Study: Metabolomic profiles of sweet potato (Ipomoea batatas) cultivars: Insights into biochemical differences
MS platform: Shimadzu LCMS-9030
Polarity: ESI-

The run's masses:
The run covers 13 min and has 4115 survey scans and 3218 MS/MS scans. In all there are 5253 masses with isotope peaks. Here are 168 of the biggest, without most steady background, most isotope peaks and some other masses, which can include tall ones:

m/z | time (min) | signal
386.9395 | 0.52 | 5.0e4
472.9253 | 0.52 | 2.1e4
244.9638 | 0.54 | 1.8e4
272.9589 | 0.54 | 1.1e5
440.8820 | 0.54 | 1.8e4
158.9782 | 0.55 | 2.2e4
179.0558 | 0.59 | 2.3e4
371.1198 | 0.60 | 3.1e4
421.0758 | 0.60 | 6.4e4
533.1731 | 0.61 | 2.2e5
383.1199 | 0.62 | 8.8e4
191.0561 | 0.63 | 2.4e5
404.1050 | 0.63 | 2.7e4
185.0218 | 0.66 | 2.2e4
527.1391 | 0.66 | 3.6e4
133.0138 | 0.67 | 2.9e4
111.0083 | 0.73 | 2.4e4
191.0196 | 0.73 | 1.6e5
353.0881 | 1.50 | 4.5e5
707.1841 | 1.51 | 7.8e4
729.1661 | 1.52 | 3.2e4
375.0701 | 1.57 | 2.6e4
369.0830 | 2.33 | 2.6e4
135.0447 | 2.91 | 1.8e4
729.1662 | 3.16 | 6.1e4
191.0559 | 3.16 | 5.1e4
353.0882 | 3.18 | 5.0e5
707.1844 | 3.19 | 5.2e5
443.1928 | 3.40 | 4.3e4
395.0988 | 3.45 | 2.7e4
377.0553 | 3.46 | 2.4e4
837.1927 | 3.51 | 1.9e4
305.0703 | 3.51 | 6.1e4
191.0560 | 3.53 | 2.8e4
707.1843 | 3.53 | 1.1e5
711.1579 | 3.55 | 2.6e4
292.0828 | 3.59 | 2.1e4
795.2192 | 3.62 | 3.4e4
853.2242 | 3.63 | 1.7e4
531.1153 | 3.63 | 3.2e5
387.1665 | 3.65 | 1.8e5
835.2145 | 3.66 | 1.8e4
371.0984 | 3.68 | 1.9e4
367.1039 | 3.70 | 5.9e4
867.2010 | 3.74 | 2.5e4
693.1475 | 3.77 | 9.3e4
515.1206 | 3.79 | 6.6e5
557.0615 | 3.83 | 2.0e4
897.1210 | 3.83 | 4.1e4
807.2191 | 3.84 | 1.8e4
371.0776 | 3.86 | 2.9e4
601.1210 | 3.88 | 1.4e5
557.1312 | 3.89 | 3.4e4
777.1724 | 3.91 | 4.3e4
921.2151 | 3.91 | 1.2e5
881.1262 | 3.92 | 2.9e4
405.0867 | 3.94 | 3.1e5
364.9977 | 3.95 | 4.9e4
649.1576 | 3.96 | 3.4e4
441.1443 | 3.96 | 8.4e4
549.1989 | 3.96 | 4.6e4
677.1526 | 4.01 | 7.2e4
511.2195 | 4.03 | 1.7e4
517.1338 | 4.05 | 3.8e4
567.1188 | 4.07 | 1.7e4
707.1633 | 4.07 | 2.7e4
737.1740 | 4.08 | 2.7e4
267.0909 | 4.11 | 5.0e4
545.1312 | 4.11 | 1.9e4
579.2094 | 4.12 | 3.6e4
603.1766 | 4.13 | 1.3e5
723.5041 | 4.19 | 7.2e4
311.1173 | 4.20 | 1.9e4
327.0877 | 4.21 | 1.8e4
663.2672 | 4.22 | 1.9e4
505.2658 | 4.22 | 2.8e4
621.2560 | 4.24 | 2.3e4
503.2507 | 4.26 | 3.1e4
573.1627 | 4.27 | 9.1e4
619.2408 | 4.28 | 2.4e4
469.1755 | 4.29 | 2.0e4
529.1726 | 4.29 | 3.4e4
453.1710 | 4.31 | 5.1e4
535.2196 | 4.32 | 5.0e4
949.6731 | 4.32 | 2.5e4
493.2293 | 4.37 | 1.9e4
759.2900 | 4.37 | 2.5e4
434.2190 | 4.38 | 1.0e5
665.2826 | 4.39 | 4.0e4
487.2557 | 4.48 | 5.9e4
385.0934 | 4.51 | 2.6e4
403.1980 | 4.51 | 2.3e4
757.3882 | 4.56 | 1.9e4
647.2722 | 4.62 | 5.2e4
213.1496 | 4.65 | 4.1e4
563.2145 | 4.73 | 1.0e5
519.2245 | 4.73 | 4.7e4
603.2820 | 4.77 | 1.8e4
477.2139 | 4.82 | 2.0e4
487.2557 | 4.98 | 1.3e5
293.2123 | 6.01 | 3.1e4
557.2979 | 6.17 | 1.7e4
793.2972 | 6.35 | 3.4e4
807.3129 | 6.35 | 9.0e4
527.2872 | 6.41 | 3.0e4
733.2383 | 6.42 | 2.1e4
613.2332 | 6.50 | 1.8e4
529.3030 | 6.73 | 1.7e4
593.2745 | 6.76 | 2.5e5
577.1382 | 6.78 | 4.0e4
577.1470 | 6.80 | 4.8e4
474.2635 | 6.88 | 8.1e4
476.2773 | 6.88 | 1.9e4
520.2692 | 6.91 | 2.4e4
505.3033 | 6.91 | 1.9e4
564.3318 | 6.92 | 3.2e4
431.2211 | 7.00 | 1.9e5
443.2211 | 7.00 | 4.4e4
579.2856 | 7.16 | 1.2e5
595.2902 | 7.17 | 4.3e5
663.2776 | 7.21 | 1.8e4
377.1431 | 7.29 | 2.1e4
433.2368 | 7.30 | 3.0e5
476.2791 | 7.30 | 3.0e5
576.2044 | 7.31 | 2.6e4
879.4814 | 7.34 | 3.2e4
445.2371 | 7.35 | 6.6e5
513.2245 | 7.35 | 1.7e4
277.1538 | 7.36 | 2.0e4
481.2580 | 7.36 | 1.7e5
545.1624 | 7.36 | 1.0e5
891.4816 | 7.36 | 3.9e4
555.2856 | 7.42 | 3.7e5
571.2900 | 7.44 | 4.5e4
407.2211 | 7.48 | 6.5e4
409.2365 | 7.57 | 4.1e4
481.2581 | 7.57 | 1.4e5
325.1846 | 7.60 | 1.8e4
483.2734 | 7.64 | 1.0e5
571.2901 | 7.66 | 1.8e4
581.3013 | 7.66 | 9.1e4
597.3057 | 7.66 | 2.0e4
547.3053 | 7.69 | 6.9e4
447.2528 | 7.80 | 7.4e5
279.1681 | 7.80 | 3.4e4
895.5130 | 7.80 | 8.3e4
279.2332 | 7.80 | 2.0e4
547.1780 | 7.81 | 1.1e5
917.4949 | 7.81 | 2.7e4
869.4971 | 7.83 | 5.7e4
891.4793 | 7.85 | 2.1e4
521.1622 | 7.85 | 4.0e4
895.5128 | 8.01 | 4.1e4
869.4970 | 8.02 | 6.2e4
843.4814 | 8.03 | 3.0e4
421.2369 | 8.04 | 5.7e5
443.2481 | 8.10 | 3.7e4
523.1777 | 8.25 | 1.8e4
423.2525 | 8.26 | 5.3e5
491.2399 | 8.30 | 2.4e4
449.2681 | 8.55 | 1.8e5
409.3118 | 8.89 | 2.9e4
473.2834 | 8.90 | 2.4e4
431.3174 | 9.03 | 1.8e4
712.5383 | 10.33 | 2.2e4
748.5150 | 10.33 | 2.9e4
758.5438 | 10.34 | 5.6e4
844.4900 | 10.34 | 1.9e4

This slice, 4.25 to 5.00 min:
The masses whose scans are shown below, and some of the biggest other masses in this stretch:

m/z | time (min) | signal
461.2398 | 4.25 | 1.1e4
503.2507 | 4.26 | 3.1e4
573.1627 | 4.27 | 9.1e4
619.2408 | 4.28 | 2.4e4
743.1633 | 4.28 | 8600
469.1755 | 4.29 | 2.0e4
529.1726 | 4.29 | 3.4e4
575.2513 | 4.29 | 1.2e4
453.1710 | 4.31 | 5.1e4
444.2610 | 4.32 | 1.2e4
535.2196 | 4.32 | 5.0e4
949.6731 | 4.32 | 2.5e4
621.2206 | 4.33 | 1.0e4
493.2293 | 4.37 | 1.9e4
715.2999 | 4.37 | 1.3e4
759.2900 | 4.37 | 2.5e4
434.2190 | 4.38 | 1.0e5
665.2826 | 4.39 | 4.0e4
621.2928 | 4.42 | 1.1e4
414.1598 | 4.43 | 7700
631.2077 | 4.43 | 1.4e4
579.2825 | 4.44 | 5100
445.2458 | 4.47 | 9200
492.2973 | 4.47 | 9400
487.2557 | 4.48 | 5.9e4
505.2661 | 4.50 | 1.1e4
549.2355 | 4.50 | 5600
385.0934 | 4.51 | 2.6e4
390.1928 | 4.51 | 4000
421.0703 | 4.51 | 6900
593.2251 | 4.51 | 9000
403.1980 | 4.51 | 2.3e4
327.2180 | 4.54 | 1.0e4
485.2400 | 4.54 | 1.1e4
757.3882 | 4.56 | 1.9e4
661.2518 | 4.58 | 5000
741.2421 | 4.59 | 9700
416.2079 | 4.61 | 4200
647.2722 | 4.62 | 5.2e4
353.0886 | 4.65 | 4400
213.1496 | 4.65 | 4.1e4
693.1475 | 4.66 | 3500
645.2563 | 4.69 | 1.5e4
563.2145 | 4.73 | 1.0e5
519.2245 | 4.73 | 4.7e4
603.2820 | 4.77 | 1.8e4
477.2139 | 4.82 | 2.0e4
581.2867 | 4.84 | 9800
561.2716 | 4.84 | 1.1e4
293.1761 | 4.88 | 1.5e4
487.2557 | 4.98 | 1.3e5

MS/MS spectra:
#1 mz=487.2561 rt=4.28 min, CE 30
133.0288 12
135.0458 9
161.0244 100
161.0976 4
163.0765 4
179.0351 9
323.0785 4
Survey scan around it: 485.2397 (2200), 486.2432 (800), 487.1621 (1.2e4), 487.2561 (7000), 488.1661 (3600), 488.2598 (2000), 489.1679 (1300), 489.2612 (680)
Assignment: Tentative composition C24H39O10-. The spectrum may be mixed.

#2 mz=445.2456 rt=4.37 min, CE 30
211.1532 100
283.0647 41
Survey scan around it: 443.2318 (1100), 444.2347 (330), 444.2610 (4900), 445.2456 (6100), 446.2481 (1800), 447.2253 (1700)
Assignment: Tentative composition C22H37O9-. Another ion of the same compound would help confirm this. Much of the strong signal is not assigned to this ion.

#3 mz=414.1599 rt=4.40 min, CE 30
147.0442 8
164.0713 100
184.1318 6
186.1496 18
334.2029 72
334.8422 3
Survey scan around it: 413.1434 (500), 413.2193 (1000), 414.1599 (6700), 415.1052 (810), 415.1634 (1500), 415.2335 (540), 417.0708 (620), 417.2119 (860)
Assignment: Neutral losses: SO3 to 334.2029. C19H28NO7S-; most likely C19H29NO7S as [M-H]-. No structure assigned. Likely class: Carboxylic acids and derivatives.
Ranked candidates for C19H29NO7S [M-H]-: 14% O=C(CCCCCCCCCOS(=O)(=O)O)NC(Cc1ccccc1)C(=O)O (in silico); 86% not listed

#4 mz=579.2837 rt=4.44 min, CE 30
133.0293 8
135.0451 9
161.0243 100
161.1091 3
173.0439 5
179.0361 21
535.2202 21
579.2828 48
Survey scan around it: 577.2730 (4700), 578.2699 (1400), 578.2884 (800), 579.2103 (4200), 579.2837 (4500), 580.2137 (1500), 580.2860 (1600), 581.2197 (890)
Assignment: [M-H]- of C30H44O11; a weak lead is CC(C)C1(O)CCC2(C)C(OC3OC(COC(=O)C=Cc4ccc(O)c(O)c4)C(O)C(O)C3O)CCC(C)(O)C2C1 or something close to it. Likely class: Prenol lipids.
Ranked candidates for C30H44O11 [M-H]-: 32% CC(C)C1(O)CCC2(C)C(OC3OC(COC(=O)C=Cc4ccc(O)c(O)c4)C(O)C(O)C3O)CCC(C)(O)C2C1; 4% CC(C)C1CCC2(C)C(O)CCC(C)(O)C2C1OC1OC(COC(=O)C=Cc2ccc(O)c(O)c2)C(O)C(O)C1O (in silico); 64% not listed

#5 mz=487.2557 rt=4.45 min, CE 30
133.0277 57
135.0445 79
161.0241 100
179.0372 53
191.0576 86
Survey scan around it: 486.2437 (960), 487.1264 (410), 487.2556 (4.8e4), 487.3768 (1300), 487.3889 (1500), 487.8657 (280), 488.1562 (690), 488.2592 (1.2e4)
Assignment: Tentative composition C24H39O10-. Another ion of the same compound would help confirm this.

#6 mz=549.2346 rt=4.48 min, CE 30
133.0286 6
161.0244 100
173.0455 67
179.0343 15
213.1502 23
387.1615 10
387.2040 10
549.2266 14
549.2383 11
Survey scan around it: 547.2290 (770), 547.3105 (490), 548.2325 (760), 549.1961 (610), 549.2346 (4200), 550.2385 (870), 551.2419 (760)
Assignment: Tentative composition C28H37O11-.

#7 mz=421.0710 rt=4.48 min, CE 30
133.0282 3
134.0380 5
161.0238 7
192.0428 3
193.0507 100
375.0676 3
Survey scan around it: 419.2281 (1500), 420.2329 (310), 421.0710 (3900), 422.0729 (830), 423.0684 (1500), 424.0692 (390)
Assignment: The ion is C20H18ClO8-. Another ion of the same compound would help confirm this.

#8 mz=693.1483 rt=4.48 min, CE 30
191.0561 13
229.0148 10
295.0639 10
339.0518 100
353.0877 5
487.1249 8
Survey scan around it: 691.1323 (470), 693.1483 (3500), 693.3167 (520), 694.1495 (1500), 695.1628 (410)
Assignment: C34H29O16-; most likely C34H30O16 as [M-H]-. No structure assigned.

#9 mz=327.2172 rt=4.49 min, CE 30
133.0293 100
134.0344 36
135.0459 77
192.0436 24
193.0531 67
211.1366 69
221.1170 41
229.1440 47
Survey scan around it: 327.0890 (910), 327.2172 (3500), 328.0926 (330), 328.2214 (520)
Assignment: The ion is C18H31O5-. This scan alone may not settle the call. Much of the strong signal is not assigned to this ion.

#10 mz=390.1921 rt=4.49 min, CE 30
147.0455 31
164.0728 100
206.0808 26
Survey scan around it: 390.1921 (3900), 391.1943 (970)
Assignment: Tentative composition C21H28NO6-. This scan alone may not settle the call.

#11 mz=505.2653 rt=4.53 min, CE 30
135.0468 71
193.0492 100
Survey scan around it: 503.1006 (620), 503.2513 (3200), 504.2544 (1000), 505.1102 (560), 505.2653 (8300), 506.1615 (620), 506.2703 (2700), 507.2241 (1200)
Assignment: Tentative composition C24H41O11-. This scan alone may not settle the call.

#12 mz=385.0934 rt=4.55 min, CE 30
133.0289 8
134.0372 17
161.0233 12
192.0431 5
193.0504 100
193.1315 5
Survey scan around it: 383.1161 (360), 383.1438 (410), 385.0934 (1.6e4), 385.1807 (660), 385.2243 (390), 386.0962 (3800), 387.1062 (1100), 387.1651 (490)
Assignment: C20H17O8-; most likely C20H18O8 as [M-H]-. No structure assigned.
Ranked candidates for C20H18O8 [M-H]-: 17% COC(=O)C=Cc1ccc2c(c1)OC(C(=O)OC)C(c1ccc(O)c(O)c1)O2; 5% COC(=O)C=Cc1ccc2c(c1)OC(c1ccc(O)c(O)c1)C(C(=O)OC)O2; 78% not listed

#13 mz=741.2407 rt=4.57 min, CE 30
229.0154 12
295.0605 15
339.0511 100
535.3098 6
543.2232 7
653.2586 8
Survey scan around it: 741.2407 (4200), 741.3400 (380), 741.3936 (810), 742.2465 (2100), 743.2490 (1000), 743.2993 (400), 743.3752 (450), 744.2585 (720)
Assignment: Formula candidates: C29H47N2O16P2- 0.13. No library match.

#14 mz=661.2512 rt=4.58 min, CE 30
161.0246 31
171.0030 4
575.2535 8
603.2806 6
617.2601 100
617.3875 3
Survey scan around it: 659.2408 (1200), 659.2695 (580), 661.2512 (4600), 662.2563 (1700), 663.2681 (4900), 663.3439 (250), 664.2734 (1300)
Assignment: Neutral losses: CO2 to 617.2601. Tentative composition C33H41O14-.

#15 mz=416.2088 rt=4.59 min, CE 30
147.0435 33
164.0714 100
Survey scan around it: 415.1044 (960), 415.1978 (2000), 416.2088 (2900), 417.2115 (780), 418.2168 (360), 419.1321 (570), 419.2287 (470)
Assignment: The ion is C23H30NO6-.

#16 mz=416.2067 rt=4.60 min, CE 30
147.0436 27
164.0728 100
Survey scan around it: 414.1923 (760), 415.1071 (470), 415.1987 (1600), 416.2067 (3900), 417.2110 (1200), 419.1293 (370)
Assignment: Tentative composition C23H30NO6-. This scan alone may not settle the call.

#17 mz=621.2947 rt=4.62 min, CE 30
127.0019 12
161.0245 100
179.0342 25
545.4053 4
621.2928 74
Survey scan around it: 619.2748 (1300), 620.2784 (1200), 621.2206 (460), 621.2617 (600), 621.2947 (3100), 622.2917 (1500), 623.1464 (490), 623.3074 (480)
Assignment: C32H45O12-; most likely C32H46O12 as [M-H]-. No structure assigned. This scan alone may not settle the call.

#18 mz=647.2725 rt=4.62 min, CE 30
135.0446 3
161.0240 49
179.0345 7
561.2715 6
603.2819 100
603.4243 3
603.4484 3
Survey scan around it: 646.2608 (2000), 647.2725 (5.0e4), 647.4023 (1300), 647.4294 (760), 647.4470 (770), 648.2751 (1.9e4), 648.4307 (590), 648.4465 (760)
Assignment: C33H43O13-; most likely C33H44O13 as [M-H]-. No structure assigned.

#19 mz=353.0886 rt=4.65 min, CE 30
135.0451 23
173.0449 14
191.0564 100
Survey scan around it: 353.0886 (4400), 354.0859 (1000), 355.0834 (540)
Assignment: The ion is C16H17O9-. Likely class: Organooxygen compounds. May be an in-source fragment.

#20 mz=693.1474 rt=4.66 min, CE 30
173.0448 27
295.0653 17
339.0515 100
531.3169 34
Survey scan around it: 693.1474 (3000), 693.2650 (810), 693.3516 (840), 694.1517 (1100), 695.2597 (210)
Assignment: C34H29O16-; most likely C34H30O16 as [M-H]-. No structure assigned. This scan alone may not settle the call.

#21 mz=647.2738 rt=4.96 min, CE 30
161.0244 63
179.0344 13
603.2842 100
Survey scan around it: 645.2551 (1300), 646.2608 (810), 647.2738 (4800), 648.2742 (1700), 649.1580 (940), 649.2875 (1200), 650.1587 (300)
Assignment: Neutral losses: CO2 to 603.2842. The ion is C33H43O13-.

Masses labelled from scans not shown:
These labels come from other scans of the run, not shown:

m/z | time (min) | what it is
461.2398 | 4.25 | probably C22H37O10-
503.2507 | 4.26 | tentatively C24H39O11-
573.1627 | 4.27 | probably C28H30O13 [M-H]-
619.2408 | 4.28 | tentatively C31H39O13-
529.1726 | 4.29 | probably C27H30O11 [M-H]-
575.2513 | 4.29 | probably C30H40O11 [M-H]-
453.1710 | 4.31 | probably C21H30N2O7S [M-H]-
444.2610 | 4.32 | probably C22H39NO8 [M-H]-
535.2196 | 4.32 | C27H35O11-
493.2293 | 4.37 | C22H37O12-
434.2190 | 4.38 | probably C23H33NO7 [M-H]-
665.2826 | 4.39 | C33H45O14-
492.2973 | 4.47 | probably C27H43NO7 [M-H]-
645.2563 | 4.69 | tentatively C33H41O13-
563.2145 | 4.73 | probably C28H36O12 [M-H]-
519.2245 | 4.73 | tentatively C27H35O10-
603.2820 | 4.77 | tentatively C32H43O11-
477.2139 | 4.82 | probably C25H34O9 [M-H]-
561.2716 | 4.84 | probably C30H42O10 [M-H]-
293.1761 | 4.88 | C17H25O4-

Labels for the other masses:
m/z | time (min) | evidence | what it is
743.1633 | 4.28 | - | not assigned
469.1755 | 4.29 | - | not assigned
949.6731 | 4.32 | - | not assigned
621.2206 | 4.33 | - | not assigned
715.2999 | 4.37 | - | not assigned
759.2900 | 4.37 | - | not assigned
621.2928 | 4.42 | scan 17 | probably C32H46O12 [M-H]-
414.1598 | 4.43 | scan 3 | probably C19H29NO7S [M-H]-
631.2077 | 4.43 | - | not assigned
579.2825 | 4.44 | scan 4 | tentatively CC(C)C1(O)CCC2(C)C(OC3OC(COC(=O)C=Cc4ccc(O)c(O)c4)C(O)C(O)C3O)CCC(C)(O)C2C1 or an isomer, C30H44O11 [M-H]-
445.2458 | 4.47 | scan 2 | tentatively C22H37O9- (the spectrum may be mixed)
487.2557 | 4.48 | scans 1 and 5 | tentatively C24H39O10- (the spectrum may be mixed)
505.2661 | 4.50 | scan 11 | tentatively C24H41O11-
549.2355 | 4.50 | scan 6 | tentatively C28H37O11-
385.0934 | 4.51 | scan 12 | probably C20H18O8 [M-H]-
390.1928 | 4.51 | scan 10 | tentatively C21H28NO6-
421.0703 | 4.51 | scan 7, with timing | probably [M+Cl]- of the molecule that gives 385.0934 (C20H18O8)
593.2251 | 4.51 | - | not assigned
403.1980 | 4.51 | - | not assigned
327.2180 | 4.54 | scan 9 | probably C18H31O5- (the spectrum may be mixed)
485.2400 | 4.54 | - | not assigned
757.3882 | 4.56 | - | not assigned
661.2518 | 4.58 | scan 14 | tentatively C33H41O14-
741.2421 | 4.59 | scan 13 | not assigned
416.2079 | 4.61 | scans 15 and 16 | C23H30NO6-
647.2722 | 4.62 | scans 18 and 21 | probably C33H44O13 [M-H]-
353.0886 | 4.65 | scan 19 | C16H17O9-
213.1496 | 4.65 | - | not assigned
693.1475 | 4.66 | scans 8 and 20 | probably C34H30O16 [M-H]-
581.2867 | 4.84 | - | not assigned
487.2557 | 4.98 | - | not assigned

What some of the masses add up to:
- At 4.51 min, 2 masses probably come from one molecule, C20H18O8: 385.0934 [M-H]- and 421.0703 [M+Cl]-.